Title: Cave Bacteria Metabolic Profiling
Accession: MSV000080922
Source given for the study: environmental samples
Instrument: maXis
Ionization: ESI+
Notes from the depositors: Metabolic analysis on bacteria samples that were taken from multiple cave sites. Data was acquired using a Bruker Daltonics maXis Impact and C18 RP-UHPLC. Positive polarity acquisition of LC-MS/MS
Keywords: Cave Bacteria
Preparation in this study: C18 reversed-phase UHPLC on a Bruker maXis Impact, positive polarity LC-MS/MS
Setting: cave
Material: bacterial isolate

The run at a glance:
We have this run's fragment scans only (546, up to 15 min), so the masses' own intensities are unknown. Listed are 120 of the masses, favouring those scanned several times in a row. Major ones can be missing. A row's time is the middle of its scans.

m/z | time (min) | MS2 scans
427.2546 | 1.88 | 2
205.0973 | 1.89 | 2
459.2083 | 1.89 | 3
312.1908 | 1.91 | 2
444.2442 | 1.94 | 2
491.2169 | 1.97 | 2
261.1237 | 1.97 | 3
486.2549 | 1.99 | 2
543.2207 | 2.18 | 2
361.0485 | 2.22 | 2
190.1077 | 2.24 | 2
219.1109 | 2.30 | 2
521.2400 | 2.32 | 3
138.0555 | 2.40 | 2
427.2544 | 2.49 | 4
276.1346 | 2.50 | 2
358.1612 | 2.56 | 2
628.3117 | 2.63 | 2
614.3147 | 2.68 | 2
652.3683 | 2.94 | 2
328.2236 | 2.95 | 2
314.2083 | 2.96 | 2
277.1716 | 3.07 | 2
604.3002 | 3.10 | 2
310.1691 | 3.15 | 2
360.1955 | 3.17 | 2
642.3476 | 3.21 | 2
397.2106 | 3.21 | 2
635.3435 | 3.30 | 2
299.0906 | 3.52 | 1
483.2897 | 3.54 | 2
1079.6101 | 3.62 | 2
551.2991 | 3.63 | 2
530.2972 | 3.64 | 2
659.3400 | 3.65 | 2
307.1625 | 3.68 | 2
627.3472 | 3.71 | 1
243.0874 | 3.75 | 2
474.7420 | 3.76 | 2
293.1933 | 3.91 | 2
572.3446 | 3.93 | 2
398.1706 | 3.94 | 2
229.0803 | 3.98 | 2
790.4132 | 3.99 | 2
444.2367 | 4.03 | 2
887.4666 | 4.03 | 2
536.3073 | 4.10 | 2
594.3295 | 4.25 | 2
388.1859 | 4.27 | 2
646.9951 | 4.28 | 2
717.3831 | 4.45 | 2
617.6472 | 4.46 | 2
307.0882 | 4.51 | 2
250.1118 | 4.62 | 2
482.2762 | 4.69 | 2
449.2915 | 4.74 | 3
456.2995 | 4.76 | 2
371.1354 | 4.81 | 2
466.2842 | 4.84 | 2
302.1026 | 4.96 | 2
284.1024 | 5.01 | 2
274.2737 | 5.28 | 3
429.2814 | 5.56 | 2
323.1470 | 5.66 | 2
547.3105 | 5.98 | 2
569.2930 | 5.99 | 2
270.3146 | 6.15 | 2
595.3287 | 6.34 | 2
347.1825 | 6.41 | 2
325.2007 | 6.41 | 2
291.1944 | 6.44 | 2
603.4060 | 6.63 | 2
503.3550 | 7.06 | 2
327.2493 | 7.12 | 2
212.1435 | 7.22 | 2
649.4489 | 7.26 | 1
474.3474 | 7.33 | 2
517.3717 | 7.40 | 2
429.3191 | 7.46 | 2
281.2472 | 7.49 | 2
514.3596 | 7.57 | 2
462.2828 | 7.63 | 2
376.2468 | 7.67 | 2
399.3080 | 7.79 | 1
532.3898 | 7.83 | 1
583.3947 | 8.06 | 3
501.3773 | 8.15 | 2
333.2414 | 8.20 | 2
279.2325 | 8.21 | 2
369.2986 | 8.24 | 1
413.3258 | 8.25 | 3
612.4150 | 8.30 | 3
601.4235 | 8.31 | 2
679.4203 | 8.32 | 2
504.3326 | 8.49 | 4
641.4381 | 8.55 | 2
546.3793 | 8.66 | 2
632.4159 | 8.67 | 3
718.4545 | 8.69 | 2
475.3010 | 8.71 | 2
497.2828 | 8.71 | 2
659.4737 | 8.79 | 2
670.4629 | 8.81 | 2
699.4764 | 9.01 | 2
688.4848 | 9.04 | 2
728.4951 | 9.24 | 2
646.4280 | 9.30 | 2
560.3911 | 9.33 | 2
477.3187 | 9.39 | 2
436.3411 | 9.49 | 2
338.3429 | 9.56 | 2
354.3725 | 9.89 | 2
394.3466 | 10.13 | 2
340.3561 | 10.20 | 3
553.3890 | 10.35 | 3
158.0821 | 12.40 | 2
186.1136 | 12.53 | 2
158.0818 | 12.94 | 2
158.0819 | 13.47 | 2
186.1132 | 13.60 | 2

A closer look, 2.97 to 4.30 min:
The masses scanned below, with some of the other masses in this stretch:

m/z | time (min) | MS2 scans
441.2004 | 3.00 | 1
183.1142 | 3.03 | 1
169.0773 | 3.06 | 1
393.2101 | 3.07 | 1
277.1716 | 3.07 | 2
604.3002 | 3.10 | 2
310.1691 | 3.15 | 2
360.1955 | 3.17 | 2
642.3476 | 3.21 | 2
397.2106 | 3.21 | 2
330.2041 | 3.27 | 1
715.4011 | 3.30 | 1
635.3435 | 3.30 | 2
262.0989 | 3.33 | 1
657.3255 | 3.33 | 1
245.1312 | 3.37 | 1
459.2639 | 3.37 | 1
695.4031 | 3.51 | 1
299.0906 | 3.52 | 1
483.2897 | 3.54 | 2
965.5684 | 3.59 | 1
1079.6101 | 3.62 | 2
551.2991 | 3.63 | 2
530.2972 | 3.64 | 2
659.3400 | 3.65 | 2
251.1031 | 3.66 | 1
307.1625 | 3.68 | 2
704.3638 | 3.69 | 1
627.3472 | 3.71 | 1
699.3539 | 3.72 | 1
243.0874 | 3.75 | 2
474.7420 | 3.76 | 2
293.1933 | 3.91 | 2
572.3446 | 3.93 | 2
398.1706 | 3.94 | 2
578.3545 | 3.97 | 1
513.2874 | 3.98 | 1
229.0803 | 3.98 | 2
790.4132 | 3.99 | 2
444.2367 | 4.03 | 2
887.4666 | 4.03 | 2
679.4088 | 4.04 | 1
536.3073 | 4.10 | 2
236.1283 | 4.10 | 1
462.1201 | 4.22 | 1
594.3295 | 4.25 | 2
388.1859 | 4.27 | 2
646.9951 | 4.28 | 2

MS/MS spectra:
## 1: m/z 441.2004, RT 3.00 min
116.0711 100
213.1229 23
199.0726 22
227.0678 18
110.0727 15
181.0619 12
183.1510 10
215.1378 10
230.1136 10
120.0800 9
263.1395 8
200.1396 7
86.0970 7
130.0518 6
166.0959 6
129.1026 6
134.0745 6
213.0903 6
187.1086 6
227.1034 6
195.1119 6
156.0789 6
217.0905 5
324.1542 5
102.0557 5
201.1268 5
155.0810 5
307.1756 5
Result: Low-mass fragments fit 116.0711 C5H10NO2+, 102.0557 C4H8NO2+, 86.0970 C5H12N+. Formula candidates: C24H29N2O6+ 0.12.

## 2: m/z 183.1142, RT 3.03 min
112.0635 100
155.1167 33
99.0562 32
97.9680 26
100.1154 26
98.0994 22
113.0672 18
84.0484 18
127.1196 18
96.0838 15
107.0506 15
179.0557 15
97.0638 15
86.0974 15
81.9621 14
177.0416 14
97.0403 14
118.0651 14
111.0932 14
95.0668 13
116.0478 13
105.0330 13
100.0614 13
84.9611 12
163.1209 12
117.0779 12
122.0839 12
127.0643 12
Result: Best ion formula, uncertain: C9H15N2O2+. May be an in-source fragment.

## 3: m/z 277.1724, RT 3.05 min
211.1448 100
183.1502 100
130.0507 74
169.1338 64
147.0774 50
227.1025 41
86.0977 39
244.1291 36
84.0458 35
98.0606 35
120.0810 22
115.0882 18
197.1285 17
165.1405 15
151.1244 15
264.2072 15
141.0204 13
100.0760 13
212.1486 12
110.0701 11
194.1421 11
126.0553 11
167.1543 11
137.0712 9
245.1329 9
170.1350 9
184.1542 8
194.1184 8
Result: Low-mass fragments fit 165.1405 C10H17N2+, 151.1244 C9H15N2+, 115.0882 C5H11N2O+, 86.0977 C5H12N+, 84.0458 C4H6NO+. Possible markers: 86.0977 (leucine or isoleucine immonium), 84.0458 (glutamate or glutamine fragment).

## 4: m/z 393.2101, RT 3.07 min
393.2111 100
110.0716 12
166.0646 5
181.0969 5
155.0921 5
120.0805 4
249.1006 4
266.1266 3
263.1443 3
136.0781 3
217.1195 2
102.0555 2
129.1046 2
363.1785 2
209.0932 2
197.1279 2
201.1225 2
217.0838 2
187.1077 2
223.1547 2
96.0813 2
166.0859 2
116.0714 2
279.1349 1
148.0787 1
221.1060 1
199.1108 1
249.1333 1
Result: Low-mass fragments fit 116.0714 C5H10NO2+, 102.0555 C4H8NO2+.

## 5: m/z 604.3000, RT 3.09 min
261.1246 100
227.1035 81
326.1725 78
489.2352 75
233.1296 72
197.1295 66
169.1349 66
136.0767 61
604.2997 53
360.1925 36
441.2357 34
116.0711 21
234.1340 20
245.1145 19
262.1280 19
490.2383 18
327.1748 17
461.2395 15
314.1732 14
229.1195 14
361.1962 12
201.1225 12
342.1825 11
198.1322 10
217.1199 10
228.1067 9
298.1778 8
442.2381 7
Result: [M+H]+ of C29H41N5O9; probably beta-casochemotide-1, CC(C)C(NC(=O)C1CCCN1C(=O)C(N)Cc1ccc(O)cc1)C(=O)NC(CCC(=O)O)C(=O)N1CCCC1C(=O)O or a near isomer. Class: Polypeptides.
Fragment ions: 604.2997 C29H42N5O9+ (precursor); 489.2352 C24H33N4O7+; 342.1825 C19H24N3O3+; 233.1296 C13H17N2O2+; 229.1195 C10H17N2O4+; 227.1035 C10H15N2O4+; 201.1225 C9H17N2O3+; 197.1295 C10H17N2O2+; 169.1349 C9H17N2O+; 136.0767 C8H10NO+; 116.0711 C5H10NO2+

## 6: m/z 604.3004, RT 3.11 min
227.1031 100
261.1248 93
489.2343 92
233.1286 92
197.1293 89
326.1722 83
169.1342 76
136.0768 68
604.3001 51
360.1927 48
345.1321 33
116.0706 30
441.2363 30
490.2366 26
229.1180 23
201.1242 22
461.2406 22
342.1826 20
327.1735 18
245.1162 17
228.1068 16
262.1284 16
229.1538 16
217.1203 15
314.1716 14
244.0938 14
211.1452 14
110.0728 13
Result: [M+H]+ of C29H41N5O9; probably beta-casochemotide-1, CC(C)C(NC(=O)C1CCCN1C(=O)C(N)Cc1ccc(O)cc1)C(=O)NC(CCC(=O)O)C(=O)N1CCCC1C(=O)O or a near isomer. Class: Polypeptides.
Fragment ions: 604.3001 C29H42N5O9+ (precursor); 489.2343 C24H33N4O7+; 342.1826 C19H24N3O3+; 244.0938 C9H14N3O5+; 233.1286 C13H17N2O2+; 229.1538 C11H21N2O3+; 229.1180 C10H17N2O4+; 227.1031 C10H15N2O4+; 211.1452 C11H19N2O2+; 201.1242 C9H17N2O3+; 197.1293 C10H17N2O2+; 169.1342 C9H17N2O+; 136.0768 C8H10NO+; 116.0706 C5H10NO2+

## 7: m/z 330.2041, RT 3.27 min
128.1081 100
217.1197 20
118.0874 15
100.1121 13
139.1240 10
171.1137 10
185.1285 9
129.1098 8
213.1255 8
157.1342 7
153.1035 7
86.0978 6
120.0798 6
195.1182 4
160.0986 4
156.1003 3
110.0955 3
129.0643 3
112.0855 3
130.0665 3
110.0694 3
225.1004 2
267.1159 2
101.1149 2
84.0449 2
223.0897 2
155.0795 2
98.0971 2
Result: Best ion formula, uncertain: C15H28N3O5+.
Fragment ions: 217.1197 C9H17N2O4+; 213.1255 C10H17N2O3+; 185.1285 C9H17N2O2+; 171.1137 C8H15N2O2+; 157.1342 C8H17N2O+; 153.1035 C8H13N2O+; 139.1240 C8H15N2+; 128.1081 C7H14NO+; 120.0798 C8H10N+; 118.0874 C5H12NO2+; 100.1121 C6H14N+; 86.0978 C5H12N+

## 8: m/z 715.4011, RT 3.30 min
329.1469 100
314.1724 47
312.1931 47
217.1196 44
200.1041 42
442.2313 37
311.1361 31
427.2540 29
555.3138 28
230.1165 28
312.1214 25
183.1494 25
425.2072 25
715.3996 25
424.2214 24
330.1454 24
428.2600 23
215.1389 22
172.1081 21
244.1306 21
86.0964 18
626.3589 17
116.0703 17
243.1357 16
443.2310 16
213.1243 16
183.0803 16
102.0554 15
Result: Low-mass fragments fit 116.0703 C5H10NO2+, 102.0554 C4H8NO2+, 86.0964 C5H12N+. Possible markers: 86.0964 (leucine or isoleucine immonium).

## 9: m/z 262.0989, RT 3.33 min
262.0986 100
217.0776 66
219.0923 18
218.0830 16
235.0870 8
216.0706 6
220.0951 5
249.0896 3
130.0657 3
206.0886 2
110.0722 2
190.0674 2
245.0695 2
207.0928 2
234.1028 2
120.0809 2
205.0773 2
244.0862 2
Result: Tentatively 10H-indolo[3,2-b]quinoline-11-carboxamide, NC(=O)c1c2ccccc2nc2c1[nH]c1ccccc12 (C16H11N3O, [M+H]+).
Fragment ions: 262.0986 C16H12N3O+ (precursor); 235.0870 C15H11N2O+ (HCN lost); 219.0923 C15H11N2+ (HNCO lost); 217.0776 C15H9N2+ (CH3NO lost)
Ranked candidates for C16H11N3O [M+H]+: 10H-indolo[3,2-b]quinoline-11-carboxamide, NC(=O)c1c2ccccc2nc2c1[nH]c1ccccc12, p=51%; something else, p=49%

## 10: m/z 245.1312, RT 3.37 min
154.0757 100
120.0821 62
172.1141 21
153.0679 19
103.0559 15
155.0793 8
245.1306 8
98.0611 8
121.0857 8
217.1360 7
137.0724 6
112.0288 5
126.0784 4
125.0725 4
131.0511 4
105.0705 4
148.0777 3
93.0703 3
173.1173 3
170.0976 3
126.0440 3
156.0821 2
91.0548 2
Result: [M+H]+ of C14H16N2O2; probably cyclo(L-Phe-D-Pro), O=C1NC(Cc2ccccc2)C(=O)N2CCCC12 or a near isomer. Class: Carboxylic acids and derivatives.
Fragment ions: 245.1306 C14H17N2O2+ (precursor); 217.1360 C13H17N2O+ (CO lost); 172.1141 C12H14N+ (C2H3NO2 lost); 137.0724 C7H9N2O+; 125.0725 C6H9N2O+; 120.0821 C8H10N+; 103.0559 C8H7+; 98.0611 C5H8NO+

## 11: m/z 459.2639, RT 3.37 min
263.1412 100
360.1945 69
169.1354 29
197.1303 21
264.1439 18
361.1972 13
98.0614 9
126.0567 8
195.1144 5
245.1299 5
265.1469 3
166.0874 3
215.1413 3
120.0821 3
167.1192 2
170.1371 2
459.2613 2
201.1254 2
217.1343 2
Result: Low-mass fragments fit 169.1354 C9H17N2O+, 126.0567 C6H8NO2+. Formula candidates: C29H35N2O3+ 0.14.

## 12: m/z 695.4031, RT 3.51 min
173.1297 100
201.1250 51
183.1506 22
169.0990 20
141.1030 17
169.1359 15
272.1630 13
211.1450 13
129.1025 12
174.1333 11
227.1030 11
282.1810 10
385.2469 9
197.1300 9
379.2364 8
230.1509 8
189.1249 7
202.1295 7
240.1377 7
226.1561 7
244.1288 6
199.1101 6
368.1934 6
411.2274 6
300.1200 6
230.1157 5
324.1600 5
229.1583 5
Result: Unknown.

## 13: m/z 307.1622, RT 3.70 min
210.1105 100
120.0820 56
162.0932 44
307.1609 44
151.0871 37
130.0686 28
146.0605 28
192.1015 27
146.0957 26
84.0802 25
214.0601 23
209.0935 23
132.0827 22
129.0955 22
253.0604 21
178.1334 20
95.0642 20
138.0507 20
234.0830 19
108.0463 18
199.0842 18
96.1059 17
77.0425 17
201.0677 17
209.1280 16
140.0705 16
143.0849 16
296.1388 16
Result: Low-mass fragments fit 84.0802 C5H10N+. Possible markers: 84.0802 (lysine or pipecolate immonium).

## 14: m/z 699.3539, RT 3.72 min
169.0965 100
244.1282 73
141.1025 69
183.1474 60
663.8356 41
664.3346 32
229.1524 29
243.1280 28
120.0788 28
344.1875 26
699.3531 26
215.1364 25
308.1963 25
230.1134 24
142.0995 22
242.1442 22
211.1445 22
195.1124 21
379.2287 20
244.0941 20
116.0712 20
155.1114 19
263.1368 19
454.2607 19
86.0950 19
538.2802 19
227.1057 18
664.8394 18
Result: Low-mass fragments fit 116.0712 C5H10NO2+, 86.0950 C5H12N+. Possible markers: 86.0950 (leucine or isoleucine immonium).

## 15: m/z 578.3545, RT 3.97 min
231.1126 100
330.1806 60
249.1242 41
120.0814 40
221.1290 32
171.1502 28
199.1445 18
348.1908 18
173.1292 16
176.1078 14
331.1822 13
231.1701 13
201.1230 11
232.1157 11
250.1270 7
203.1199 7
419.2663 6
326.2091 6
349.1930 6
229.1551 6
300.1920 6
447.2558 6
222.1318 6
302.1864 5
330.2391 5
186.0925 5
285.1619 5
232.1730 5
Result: Best ion formula, uncertain: C29H48N5O7+.
Fragment ions: 447.2558 C23H35N4O5+; 302.1864 C17H24N3O2+; 300.1920 C14H26N3O4+; 249.1242 C13H17N2O3+; 231.1701 C11H23N2O3+; 231.1126 C13H15N2O2+; 229.1551 C11H21N2O3+; 221.1290 C12H17N2O2+; 203.1199 C12H15N2O+; 201.1230 C9H17N2O3+; 199.1445 C10H19N2O2+; 186.0925 C12H12NO+; 176.1078 C11H14NO+; 173.1292 C8H17N2O2+; 171.1502 C9H19N2O+; 120.0814 C8H10N+
Ranked candidates for C29H47N5O7 [M+H]+: COC(=O)C(NC(=O)C(NC(=O)CCC(O)C(Cc1ccccc1)NC(=O)C(C)NC(=O)C(C)N)C(C)C)C(C)C, p=38%; something else, p=62%

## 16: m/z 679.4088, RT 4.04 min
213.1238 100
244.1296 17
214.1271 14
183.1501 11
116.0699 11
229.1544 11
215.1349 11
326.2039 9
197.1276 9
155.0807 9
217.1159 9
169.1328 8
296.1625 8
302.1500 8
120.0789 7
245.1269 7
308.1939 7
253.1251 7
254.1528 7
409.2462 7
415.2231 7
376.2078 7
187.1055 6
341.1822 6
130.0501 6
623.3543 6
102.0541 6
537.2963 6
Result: Low-mass fragments fit 116.0699 C5H10NO2+, 102.0541 C4H8NO2+.

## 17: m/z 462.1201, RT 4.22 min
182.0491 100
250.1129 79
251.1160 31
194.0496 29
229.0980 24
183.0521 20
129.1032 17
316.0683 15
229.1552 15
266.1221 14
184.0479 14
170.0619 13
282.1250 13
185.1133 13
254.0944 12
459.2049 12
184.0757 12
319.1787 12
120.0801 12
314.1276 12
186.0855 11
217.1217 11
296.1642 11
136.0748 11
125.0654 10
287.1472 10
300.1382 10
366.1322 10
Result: Best ion formula, uncertain: C16H25N5O7PS+.
Fragment ions: 129.1032 C6H13N2O+; 120.0801 C8H10N+

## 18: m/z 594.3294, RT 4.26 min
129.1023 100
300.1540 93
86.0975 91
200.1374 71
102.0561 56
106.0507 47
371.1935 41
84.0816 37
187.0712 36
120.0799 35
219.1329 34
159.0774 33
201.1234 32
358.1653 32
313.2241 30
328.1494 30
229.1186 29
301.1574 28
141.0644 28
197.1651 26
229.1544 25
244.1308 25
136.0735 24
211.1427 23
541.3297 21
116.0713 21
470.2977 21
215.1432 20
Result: Low-mass fragments fit 116.0713 C5H10NO2+, 102.0561 C4H8NO2+, 86.0975 C5H12N+, 84.0816 C5H10N+. Possible markers: 86.0975 (leucine or isoleucine immonium), 84.0816 (lysine or pipecolate immonium).

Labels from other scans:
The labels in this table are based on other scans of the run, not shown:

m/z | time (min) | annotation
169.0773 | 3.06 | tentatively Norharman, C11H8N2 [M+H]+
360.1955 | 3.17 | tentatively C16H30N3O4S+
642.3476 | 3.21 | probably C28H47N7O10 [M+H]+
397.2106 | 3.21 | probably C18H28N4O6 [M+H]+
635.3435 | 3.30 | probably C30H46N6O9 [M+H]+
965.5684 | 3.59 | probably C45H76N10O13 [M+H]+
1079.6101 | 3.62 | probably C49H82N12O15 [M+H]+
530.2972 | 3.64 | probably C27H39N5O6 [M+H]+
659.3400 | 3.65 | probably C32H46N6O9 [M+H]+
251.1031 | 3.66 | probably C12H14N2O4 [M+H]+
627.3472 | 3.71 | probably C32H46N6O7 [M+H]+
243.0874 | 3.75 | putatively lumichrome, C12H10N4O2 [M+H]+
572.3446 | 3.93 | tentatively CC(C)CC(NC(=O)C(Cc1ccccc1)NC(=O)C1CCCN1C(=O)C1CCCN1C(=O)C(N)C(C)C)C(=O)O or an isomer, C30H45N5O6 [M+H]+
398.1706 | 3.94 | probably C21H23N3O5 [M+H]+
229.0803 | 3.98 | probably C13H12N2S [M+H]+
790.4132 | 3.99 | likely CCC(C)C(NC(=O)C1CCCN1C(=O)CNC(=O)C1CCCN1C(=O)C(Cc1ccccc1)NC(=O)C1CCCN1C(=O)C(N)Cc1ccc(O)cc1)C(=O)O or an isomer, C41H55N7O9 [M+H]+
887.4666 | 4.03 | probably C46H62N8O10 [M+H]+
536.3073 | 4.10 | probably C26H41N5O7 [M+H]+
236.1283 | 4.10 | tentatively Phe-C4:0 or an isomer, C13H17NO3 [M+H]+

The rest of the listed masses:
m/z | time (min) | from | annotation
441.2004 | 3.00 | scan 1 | not assigned
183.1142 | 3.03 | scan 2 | tentatively C9H15N2O2+
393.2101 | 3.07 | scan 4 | not assigned
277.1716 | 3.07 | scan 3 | not assigned
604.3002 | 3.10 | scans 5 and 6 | likely beta-casochemotide-1 or an isomer, C29H41N5O9 [M+H]+
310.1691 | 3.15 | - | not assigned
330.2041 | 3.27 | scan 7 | tentatively C15H28N3O5+
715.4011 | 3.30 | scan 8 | not assigned
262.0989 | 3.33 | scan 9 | tentatively 10H-indolo[3,2-b]quinoline-11-carboxamide, C16H11N3O [M+H]+
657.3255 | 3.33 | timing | probably [M+Na]+ of the molecule that gives 635.3435 (C30H46N6O9)
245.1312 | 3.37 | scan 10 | likely cyclo(L-Phe-D-Pro) or an isomer, C14H16N2O2 [M+H]+
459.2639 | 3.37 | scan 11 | not assigned
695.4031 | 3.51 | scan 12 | not assigned
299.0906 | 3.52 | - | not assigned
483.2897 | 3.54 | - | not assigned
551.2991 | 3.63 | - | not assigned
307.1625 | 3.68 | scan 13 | not assigned
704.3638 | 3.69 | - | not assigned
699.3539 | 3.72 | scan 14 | not assigned
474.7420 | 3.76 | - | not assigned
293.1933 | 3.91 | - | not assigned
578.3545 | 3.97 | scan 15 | tentatively C29H48N5O7+
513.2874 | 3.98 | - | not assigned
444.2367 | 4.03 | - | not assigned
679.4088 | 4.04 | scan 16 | not assigned
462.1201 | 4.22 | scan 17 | tentatively C16H25N5O7PS+
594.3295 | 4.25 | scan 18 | not assigned
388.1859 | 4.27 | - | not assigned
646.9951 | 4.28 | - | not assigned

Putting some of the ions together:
- At 3.30 min, 2 masses probably come from one molecule, C30H46N6O9: 635.3435 [M+H]+ and 657.3255 [M+Na]+.